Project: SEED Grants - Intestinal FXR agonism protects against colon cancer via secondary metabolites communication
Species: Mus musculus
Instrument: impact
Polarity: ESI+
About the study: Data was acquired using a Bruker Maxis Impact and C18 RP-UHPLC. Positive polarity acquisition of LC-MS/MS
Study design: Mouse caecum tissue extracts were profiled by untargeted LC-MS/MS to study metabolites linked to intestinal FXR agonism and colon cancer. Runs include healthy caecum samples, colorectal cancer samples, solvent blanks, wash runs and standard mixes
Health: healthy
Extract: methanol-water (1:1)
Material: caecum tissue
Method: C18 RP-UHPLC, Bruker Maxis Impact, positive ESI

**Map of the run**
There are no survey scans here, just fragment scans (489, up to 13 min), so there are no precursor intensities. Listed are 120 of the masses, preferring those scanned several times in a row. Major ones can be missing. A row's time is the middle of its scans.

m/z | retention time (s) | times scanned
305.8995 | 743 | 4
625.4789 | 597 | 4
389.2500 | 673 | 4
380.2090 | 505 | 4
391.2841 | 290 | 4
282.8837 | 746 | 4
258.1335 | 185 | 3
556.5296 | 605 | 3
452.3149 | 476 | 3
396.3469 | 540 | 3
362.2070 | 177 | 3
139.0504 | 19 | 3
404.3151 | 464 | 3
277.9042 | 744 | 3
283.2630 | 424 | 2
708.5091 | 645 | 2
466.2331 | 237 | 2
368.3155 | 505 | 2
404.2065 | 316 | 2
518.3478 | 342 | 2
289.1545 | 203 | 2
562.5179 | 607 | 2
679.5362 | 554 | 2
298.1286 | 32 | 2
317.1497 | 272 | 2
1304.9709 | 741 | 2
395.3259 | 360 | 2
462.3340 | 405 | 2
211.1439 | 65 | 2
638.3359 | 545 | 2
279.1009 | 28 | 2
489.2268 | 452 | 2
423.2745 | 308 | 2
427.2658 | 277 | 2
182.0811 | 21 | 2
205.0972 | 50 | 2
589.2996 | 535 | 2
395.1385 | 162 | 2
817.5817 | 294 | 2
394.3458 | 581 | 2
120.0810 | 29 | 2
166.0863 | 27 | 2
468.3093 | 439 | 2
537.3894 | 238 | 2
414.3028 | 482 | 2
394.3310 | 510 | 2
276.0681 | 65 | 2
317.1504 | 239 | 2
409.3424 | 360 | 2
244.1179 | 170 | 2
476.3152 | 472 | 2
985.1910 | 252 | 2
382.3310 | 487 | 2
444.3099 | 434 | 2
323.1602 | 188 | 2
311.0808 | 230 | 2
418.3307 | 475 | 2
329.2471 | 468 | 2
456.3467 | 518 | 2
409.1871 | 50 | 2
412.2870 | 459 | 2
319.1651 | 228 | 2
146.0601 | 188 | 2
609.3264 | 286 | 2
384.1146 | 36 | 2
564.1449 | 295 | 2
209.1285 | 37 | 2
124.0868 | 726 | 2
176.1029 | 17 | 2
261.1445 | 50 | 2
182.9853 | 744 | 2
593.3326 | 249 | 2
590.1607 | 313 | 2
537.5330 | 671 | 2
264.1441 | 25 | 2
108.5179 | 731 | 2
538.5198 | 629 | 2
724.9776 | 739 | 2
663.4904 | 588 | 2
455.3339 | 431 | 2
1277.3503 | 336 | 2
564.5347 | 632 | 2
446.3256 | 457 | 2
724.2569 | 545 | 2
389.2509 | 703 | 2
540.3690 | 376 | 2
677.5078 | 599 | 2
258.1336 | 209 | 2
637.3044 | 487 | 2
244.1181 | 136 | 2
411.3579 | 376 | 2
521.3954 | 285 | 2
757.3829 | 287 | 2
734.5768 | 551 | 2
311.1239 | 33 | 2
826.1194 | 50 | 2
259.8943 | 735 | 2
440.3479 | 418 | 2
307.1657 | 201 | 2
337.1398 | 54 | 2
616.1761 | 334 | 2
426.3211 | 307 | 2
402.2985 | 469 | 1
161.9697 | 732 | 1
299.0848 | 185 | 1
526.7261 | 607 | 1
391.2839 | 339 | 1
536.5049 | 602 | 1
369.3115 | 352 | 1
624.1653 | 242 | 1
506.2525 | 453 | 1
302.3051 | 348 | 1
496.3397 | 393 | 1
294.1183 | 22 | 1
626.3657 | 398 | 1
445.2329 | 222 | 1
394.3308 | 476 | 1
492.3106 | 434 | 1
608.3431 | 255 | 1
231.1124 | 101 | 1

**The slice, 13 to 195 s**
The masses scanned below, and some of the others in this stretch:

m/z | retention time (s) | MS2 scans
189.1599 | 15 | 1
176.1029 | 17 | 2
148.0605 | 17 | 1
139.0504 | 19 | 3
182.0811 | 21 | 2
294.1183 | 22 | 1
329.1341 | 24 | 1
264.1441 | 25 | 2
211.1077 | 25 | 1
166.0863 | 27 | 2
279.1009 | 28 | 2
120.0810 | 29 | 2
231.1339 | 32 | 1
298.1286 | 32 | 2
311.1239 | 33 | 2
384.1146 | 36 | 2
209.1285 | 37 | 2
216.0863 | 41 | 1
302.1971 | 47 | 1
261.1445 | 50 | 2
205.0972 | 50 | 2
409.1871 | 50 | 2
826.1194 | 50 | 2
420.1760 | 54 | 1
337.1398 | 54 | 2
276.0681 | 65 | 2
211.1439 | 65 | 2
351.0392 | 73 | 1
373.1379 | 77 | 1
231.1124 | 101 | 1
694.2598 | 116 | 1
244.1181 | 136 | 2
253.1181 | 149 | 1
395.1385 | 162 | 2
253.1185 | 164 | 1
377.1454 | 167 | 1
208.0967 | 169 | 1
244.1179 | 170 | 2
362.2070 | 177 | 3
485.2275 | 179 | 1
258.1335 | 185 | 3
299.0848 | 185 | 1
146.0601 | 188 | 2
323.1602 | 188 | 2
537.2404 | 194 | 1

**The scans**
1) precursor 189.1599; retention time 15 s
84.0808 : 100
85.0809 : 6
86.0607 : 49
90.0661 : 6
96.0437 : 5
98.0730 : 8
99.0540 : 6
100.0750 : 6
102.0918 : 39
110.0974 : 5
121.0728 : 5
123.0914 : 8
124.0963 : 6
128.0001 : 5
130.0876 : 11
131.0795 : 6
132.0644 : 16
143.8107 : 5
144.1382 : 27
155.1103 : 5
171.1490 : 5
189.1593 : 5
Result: Composition C9H21N2O2+; not identified further. Estimated probability 0.99. Likely class: Carboxylic acids and derivatives.
Peaks: 84.0808 C5H10N+; 86.0607 C4H8NO+; 96.0437 C5H6NO+; 100.0750 C5H10NO+ (C4H11NO lost); 102.0918 C5H12NO+ (C4H9NO lost); 110.0974 C7H12N+; 123.0914 C7H11N2+; 144.1382 C8H18NO+ (CH3NO lost); 171.1490 C9H19N2O+ (H2O lost); 189.1593 C9H21N2O2+ precursor

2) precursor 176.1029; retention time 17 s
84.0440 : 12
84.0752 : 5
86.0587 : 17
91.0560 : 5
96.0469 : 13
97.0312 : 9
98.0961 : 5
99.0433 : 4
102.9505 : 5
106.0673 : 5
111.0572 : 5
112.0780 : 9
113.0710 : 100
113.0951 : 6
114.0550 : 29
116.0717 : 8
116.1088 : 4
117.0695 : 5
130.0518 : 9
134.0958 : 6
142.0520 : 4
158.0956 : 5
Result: Ion C6H14N3O3+, likely [M+H]+ of C6H13N3O3; structure open. Estimated probability 0.94. Likely class: Carboxylic acids and derivatives.
Peaks: 84.0440 C4H6NO+ (C2H8N2O2 lost); 99.0433 C5H7O2+ (CH7N3O lost); 113.0710 C5H9N2O+ (CH5NO2 lost); 114.0550 C5H8NO2+ (CH6N2O lost)
Candidates for C6H13N3O3 [M+H]+, with the chance of each: Citrulline, NC(=O)NCCCC(N)C(=O)O (0.09); 2,5,6-triamino-6-hydroxyhex-5-enoic acid, NC(O)=C(N)CCC(N)C(=O)O (0.04); 5-Guanidino-2-hydroxypentanoic acid, N=C(N)NCCCC(O)C(=O)O (0.03); none of these (0.84)

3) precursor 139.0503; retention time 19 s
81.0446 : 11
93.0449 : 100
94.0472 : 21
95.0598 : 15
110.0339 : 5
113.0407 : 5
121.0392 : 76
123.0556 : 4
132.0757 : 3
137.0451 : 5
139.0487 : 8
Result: Composition C6H7N2O2+; not identified further. Estimated probability 1.00. Likely class: Azoles.
Peaks: 81.0446 C4H5N2+ (C2H2O2 lost); 93.0449 C5H5N2+ (CH2O2 lost); 95.0598 C5H7N2+ (CO2 lost); 121.0392 C6H5N2O+ (H2O lost)

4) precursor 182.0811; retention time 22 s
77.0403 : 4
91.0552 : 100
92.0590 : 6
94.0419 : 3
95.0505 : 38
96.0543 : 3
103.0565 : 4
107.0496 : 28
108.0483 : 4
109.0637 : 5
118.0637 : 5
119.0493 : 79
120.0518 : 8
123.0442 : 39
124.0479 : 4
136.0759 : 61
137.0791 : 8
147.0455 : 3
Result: Tyrosine, C9H11NO3, [M+H]+, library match (level 2). SMILES NC(Cc1ccc(O)cc1)C(=O)O. Class: Organic acids and derivatives > Carboxylic acids and derivatives.
Peaks: 91.0552 C7H7+ benzyl/tropylium; 107.0496 C7H7O+ hydroxybenzyl; 119.0493 C8H7O+ (CH5NO2 lost); 123.0442 C7H7O2+ (C2H5NO lost); 136.0759 C8H10NO+ tyrosine immonium

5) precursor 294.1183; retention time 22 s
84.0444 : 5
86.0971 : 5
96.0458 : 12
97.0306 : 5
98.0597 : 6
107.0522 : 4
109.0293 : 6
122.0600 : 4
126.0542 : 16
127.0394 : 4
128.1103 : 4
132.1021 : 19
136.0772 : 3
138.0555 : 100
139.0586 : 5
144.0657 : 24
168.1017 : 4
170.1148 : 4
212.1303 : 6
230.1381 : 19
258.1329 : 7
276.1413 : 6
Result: C11H19NO8, [M+H]+: N-Acetylmuramic Acid or an isomer (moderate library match). CC(O)=NC1C(O)OC(CO)C(O)C1OC(C)C(=O)O. (Organic oxygen compounds / Organooxygen compounds).
Peaks: 84.0444 C4H6NO+; 98.0597 C5H8NO+; 109.0293 C6H5O2+; 126.0542 C6H8NO2+; 127.0394 C6H7O3+; 138.0555 C7H8NO2+; 144.0657 C6H10NO3+

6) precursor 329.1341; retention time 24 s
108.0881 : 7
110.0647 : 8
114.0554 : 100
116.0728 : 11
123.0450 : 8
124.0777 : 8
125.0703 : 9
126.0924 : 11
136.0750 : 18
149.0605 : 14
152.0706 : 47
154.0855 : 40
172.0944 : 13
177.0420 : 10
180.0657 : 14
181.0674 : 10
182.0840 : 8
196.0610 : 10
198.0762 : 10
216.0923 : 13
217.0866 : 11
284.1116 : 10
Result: Tentative composition C14H21N2O7+. Another ion of the same compound would help confirm this. Estimated probability 0.64.
Peaks: 114.0554 C5H8NO2+; 123.0450 C7H7O2+; 125.0703 C6H9N2O+; 136.0750 C8H10NO+; 149.0605 C9H9O2+; 152.0706 C8H10NO2+; 154.0855 C8H12NO2+; 180.0657 C9H10NO3+; 196.0610 C9H10NO4+; 198.0762 C9H12NO4+; 217.0866 C13H13O3+; 284.1116 C13H18NO6+ (CH3NO lost)

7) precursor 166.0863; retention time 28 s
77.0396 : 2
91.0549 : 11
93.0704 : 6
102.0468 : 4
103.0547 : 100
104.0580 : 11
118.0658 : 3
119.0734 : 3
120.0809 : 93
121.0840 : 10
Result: Composition C9H12NO2+; not identified further. May be an in-source fragment. Estimated probability 1.00.
Peaks: 91.0549 C7H7+ (C2H5NO2 lost); 93.0704 C7H9+ (C2H3NO2 lost); 103.0547 C8H7+ (CH5NO2 lost); 120.0809 C8H10N+ (CH2O2 lost)

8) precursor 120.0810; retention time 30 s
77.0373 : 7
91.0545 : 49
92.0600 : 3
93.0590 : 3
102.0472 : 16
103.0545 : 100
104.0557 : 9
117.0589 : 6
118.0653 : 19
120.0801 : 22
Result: Composition C8H10N+; not identified further. Estimated probability 1.00.
Peaks: 91.0545 C7H7+ (CH3N lost); 102.0472 C8H6+•; 103.0545 C8H7+ (NH3 lost); 120.0801 C8H10N+ precursor

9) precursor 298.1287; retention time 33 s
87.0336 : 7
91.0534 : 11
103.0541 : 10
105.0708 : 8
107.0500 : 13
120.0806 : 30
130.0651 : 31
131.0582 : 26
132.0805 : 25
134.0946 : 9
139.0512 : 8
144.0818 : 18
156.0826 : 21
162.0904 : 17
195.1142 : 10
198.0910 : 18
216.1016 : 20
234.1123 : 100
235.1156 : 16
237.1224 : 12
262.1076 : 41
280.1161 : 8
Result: Ion C14H20NO6+, likely [M+H]+ of C14H19NO6; structure open. Estimated probability 0.98. Likely class: Carboxylic acids and derivatives.
Peaks: 91.0534 C7H7+; 103.0541 C8H7+; 105.0708 C8H9+; 107.0500 C7H7O+; 120.0806 C8H10N+; 130.0651 C9H8N+; 132.0805 C9H10N+; 162.0904 C10H12NO+; 198.0910 C13H12NO+; 216.1016 C13H14NO2+; 234.1123 C13H16NO3+ (CH2O2 + H2O lost); 262.1076 C14H16NO4+ (2 H2O lost)
Candidates for C14H19NO6 [M+H]+, with the chance of each: O=C(O)C(Cc1ccccc1)NCC1(O)OCC(O)C1O (0.28); O=CC(NC(Cc1ccccc1)C(=O)O)C(O)C(O)CO (in silico) (0.05); O=C(O)C(Cc1ccccc1)N=CC(O)C(O)C(O)CO (in silico) (0.03); none of these (0.64)

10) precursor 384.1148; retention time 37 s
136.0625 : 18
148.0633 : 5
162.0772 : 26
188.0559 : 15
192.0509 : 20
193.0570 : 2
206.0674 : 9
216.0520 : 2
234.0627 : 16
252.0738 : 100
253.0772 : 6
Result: Putatively S-N6-succinyladenosine (C14H17N5O8, [M+H]+): O=C(O)CC(Nc1ncnc2c1ncn2C1OC(CO)C(O)C1O)C(=O)O. (Purine nucleosides).
Peaks: 136.0625 C5H6N5+ protonated adenine; 162.0772 C7H8N5+; 206.0674 C8H8N5O2+; 216.0520 C9H6N5O2+; 234.0627 C9H8N5O3+

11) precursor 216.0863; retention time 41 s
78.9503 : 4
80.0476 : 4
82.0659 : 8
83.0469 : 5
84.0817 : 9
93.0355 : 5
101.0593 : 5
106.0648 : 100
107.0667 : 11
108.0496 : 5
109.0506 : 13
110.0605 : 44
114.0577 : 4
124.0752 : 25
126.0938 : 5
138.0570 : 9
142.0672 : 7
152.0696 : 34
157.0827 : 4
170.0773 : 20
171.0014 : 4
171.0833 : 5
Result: Composition C9H14NO5+; not identified further. Estimated probability 0.95.
Peaks: 82.0659 C5H8N+; 84.0817 C5H10N+; 101.0593 C5H9O2+; 106.0648 C7H8N+; 110.0605 C6H8NO+; 124.0752 C7H10NO+ (C2H4O4 lost); 152.0696 C8H10NO2+ (CH2O2 + H2O lost)

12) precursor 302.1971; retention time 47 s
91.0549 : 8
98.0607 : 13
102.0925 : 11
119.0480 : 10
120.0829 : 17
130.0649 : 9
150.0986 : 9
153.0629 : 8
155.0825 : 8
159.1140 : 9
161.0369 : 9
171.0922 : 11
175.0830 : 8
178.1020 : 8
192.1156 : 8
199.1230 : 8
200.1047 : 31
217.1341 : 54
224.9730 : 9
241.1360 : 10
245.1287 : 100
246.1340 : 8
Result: By mass alone: 98.0607 C5H8NO+, 91.0549 C7H7+.

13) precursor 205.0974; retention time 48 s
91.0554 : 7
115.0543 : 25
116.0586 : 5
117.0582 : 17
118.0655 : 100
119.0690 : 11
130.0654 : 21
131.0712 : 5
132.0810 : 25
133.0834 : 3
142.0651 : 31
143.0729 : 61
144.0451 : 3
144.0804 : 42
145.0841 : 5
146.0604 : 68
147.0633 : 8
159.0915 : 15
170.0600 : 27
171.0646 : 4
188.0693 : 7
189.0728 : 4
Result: Tryptophan, C11H12N2O2, [M+H]+, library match (level 2). SMILES c1[nH]c2ccccc2c1CC(N)C(=O)O. Compound class: Organoheterocyclic compounds > Indoles and derivatives.
Peaks: 115.0543 C9H7+ (C2H6N2O2 lost); 117.0582 C8H7N+•; 118.0655 C8H8N+ from *c1c[nH]c2ccccc12; 130.0654 C9H8N+ indolylmethyl (quinolinium); 132.0810 C9H10N+ from *Cc1c[nH]c2ccccc12; 142.0651 C10H8N+ (CH5NO2 lost); 143.0729 C10H9N+•; 144.0804 C10H10N+ (CH3NO2 lost); 146.0604 C9H8NO+ (C2H5NO lost); 159.0915 C10H11N2+ tryptophan immonium; 170.0600 C11H8NO+ (H2O + NH3 lost)

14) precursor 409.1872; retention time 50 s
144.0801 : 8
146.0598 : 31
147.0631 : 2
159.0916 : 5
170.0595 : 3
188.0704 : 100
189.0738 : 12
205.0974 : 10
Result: Composition C22H25N4O4+; not identified further. Estimated probability 0.99. Likely class: Indoles and derivatives.
Peaks: 144.0801 C10H10N+; 146.0598 C9H8NO+; 159.0916 C10H11N2+; 188.0704 C11H10NO2+; 205.0974 C11H13N2O2+

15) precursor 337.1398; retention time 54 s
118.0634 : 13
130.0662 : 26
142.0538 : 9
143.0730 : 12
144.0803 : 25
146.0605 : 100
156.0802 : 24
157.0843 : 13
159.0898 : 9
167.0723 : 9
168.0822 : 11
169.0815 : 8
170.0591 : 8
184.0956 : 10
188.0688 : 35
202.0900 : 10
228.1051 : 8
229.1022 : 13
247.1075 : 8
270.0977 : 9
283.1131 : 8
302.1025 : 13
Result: Ion C16H21N2O6+, likely [M+H]+ of C16H20N2O6; structure open. Estimated probability 0.94.
Peaks: 143.0730 C10H9N+•; 144.0803 C10H10N+; 146.0605 C9H8NO+; 156.0802 C11H10N+; 169.0815 C4H13N2O5+; 170.0591 C11H8NO+; 247.1075 C13H15N2O3+ (C3H6O3 lost); 270.0977 C12H16NO6+ (C4H5N lost); 302.1025 C16H16NO5+ (H2O + NH3 lost)
Candidates for C16H20N2O6 [M+H]+, with the chance of each: NC(Cc1cn(C2OCC(O)C(O)C2O)c2ccccc12)C(=O)O (0.11); NC(Cc1cn(C2OC(CO)C(O)C2O)c2ccccc12)C(=O)O (in silico) (0.09); O=C(O)C1Cc2c([nH]c3ccccc23)C(C(O)C(O)C(O)CO)N1 (0.08); NC(Cc1c(C2OCC(O)C(O)C2O)[nH]c2ccccc12)C(=O)O (0.07); none of these (0.65)

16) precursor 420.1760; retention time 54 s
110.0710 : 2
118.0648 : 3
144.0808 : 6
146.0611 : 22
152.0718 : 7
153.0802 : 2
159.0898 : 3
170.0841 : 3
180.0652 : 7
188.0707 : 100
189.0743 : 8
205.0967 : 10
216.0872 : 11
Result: Tentative composition C20H26N3O7+. Estimated probability 0.69. Likely class: Carboxylic acids and derivatives.
Peaks: 144.0808 C10H10N+; 180.0652 C9H10NO3+; 188.0707 C11H10NO2+; 205.0967 C11H13N2O2+; 216.0872 C9H14NO5+

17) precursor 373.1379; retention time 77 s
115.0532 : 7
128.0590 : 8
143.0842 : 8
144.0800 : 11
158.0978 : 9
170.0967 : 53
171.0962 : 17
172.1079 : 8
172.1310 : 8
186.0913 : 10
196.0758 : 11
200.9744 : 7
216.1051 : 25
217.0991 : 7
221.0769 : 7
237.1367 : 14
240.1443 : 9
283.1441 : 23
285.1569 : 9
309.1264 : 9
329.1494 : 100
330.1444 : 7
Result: Precursor loses CO2 to 329.1494. By mass alone: 172.1079 C7H14N3O2+, 170.0967 C12H12N+, 144.0800 C10H10N+.

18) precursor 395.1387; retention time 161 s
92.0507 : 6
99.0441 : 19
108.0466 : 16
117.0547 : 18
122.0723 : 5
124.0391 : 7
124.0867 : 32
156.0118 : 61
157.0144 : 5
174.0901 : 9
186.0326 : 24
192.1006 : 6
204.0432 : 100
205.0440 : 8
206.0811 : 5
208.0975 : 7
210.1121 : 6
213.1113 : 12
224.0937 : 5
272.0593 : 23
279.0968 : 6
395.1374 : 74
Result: Ion C17H23N4O5S+, likely [M+H]+ of C17H22N4O5S; structure open. Estimated probability 0.94. Likely class: Benzene and substituted derivatives.
Peaks: 99.0441 C5H7O2+; 117.0547 C5H9O3+; 124.0391 C6H6NO2+; 124.0867 C6H10N3+; 156.0118 C6H6NO2S+; 186.0326 C6H8N3O2S+; 204.0432 C6H10N3O3S+; 206.0811 C11H12NO3+; 208.0975 C11H14NO3+; 210.1121 C11H16NO3+; 213.1113 C11H17O4+; 272.0593 C11H14NO5S+; 279.0968 C13H15N2O5+; 395.1374 C17H23N4O5S+ precursor
Candidates for C17H22N4O5S [M+H]+, with the chance of each: Cc1cc(C)nc(NS(=O)(=O)c2ccc(NC3CC(O)C(CO)O3)cc2)n1 (in silico) (0.17); none of these (0.83)

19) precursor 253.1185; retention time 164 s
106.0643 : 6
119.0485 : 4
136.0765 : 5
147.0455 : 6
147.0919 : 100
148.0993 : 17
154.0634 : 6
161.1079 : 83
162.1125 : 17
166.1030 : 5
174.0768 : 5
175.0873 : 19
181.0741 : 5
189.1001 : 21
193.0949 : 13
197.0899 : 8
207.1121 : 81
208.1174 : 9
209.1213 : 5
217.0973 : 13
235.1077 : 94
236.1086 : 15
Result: Ion C12H17N2O4+, likely [M+H]+ of C12H16N2O4; structure open. Estimated probability 0.97. Likely class: Diazines.
Peaks: 106.0643 C7H8N+; 119.0485 C8H7O+; 136.0765 C8H10NO+; 147.0919 C9H11N2+; 148.0993 C9H12N2+•; 161.1079 C10H13N2+ (C2H4O4 lost); 174.0768 C7H12NO4+ (C5H5N lost); 175.0873 C10H11N2O+ (C2H6O3 lost); 207.1121 C11H15N2O2+ (CH2O2 lost); 217.0973 C12H13N2O2+ (2 H2O lost); 235.1077 C12H15N2O3+ (H2O lost)
Candidates for C12H16N2O4 [M+H]+, with the chance of each: 3-ethyl-2,5-pyrazinedipropanoic acid, CCc1nc(CCC(=O)O)cnc1CCC(=O)O (0.43); Cc1nc(CCC(=O)O)c(C)nc1CCC(=O)O (0.11); O=C(O)CCCc1cnc(CCCC(=O)O)cn1 (in silico) (0.03); none of these (0.43)

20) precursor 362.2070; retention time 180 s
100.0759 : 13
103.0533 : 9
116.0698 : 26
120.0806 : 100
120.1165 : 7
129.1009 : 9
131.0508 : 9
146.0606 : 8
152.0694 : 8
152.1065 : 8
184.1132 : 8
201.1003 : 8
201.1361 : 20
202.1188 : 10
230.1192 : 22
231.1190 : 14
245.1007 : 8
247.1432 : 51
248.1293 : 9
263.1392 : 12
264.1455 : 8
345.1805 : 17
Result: Ion C19H28N3O4+, likely [M+H]+ of C19H27N3O4; structure open. Estimated probability 0.98. Likely class: Carboxylic acids and derivatives.
Peaks: 100.0759 C5H10NO+; 103.0533 C8H7+; 116.0698 C5H10NO2+; 120.0806 C8H10N+; 146.0606 C9H8NO+; 152.1065 C9H14NO+; 202.1188 C8H16N3O3+; 247.1432 C14H19N2O2+; 248.1293 C14H18NO3+; 263.1392 C14H19N2O3+ (C5H9NO lost); 345.1805 C19H25N2O4+ (NH3 lost)
Candidates for C19H27N3O4 [M+H]+, with the chance of each: Phe-Val-Pro, CC(C)C(NC(=O)C(N)Cc1ccccc1)C(=O)N1CCCC1C(=O)O (0.45); Val-Phe-Pro, CC(C)C(N)C(=O)NC(Cc1ccccc1)C(=O)N1CCCC1C(=O)O (0.14); none of these (0.41)

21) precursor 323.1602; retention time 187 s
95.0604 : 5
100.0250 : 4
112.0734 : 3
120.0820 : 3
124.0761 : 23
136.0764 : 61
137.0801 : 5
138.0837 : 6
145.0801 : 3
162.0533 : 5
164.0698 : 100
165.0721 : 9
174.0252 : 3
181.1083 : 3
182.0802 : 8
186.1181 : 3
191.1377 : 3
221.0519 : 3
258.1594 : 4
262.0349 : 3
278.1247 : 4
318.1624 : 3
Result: Composition C16H23N2O5+; not identified further. Estimated probability 0.92.
Peaks: 95.0604 C5H7N2+; 124.0761 C7H10NO+; 136.0764 C8H10NO+; 164.0698 C9H10NO2+; 182.0802 C9H12NO3+

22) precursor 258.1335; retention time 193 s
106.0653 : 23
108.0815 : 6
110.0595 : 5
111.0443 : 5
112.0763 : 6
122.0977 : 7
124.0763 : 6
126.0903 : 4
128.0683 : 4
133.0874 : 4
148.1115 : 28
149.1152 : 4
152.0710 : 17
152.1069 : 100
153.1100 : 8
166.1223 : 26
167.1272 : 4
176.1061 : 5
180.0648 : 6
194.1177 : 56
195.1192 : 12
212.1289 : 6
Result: Ion C12H20NO5+, likely [M+H]+ of C12H19NO5; structure open. Estimated probability 0.86.
Peaks: 106.0653 C7H8N+; 108.0815 C7H10N+; 110.0595 C6H8NO+; 111.0443 C6H7O2+; 112.0763 C6H10NO+; 124.0763 C7H10NO+; 148.1115 C10H14N+; 152.0710 C8H10NO2+; 152.1069 C9H14NO+; 166.1223 C10H16NO+ (C2H4O4 lost); 176.1061 C11H14NO+; 180.0648 C9H10NO3+; 194.1177 C11H16NO2+ (CH2O2 + H2O lost); 212.1289 C11H18NO3+ (CH2O2 lost)

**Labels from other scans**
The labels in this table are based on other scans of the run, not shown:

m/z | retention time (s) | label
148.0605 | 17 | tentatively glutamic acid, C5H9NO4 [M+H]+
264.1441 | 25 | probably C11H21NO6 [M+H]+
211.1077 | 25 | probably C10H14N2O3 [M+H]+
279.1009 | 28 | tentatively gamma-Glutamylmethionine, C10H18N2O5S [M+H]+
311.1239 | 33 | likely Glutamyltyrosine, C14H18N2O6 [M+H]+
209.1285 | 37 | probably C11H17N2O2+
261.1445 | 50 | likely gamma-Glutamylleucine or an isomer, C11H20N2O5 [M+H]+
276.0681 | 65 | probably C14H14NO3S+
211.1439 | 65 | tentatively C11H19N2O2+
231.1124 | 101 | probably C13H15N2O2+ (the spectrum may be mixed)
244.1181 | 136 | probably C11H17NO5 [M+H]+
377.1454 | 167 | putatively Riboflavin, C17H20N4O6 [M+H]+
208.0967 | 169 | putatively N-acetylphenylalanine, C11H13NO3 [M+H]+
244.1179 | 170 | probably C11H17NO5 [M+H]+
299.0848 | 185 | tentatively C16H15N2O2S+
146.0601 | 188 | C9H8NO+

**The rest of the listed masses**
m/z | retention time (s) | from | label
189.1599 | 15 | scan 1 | C9H21N2O2+
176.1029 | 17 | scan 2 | probably C6H13N3O3 [M+H]+
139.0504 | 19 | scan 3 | C6H7N2O2+
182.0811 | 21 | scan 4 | putatively Tyrosine, C9H11NO3 [M+H]+
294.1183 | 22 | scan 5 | tentatively N-Acetylmuramic Acid or an isomer, C11H19NO8 [M+H]+
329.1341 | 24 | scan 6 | tentatively C14H21N2O7+
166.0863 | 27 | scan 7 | C9H12NO2+
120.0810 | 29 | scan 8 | C8H10N+
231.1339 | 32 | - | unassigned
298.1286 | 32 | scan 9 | probably C14H19NO6 [M+H]+
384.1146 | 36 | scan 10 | putatively S-N6-succinyladenosine, C14H17N5O8 [M+H]+
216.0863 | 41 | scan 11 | C9H14NO5+
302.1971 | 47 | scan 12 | unassigned
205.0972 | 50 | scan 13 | putatively Tryptophan, C11H12N2O2 [M+H]+
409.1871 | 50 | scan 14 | C22H25N4O4+
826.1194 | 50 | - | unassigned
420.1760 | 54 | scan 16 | tentatively C20H26N3O7+
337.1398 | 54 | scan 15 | probably C16H20N2O6 [M+H]+
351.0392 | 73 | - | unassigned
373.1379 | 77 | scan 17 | unassigned
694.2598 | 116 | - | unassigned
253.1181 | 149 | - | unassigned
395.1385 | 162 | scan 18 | probably C17H22N4O5S [M+H]+
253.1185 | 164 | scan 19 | probably C12H16N2O4 [M+H]+
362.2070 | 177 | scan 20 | probably C19H27N3O4 [M+H]+
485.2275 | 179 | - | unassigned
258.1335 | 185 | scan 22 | probably C12H19NO5 [M+H]+
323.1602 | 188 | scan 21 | C16H23N2O5+
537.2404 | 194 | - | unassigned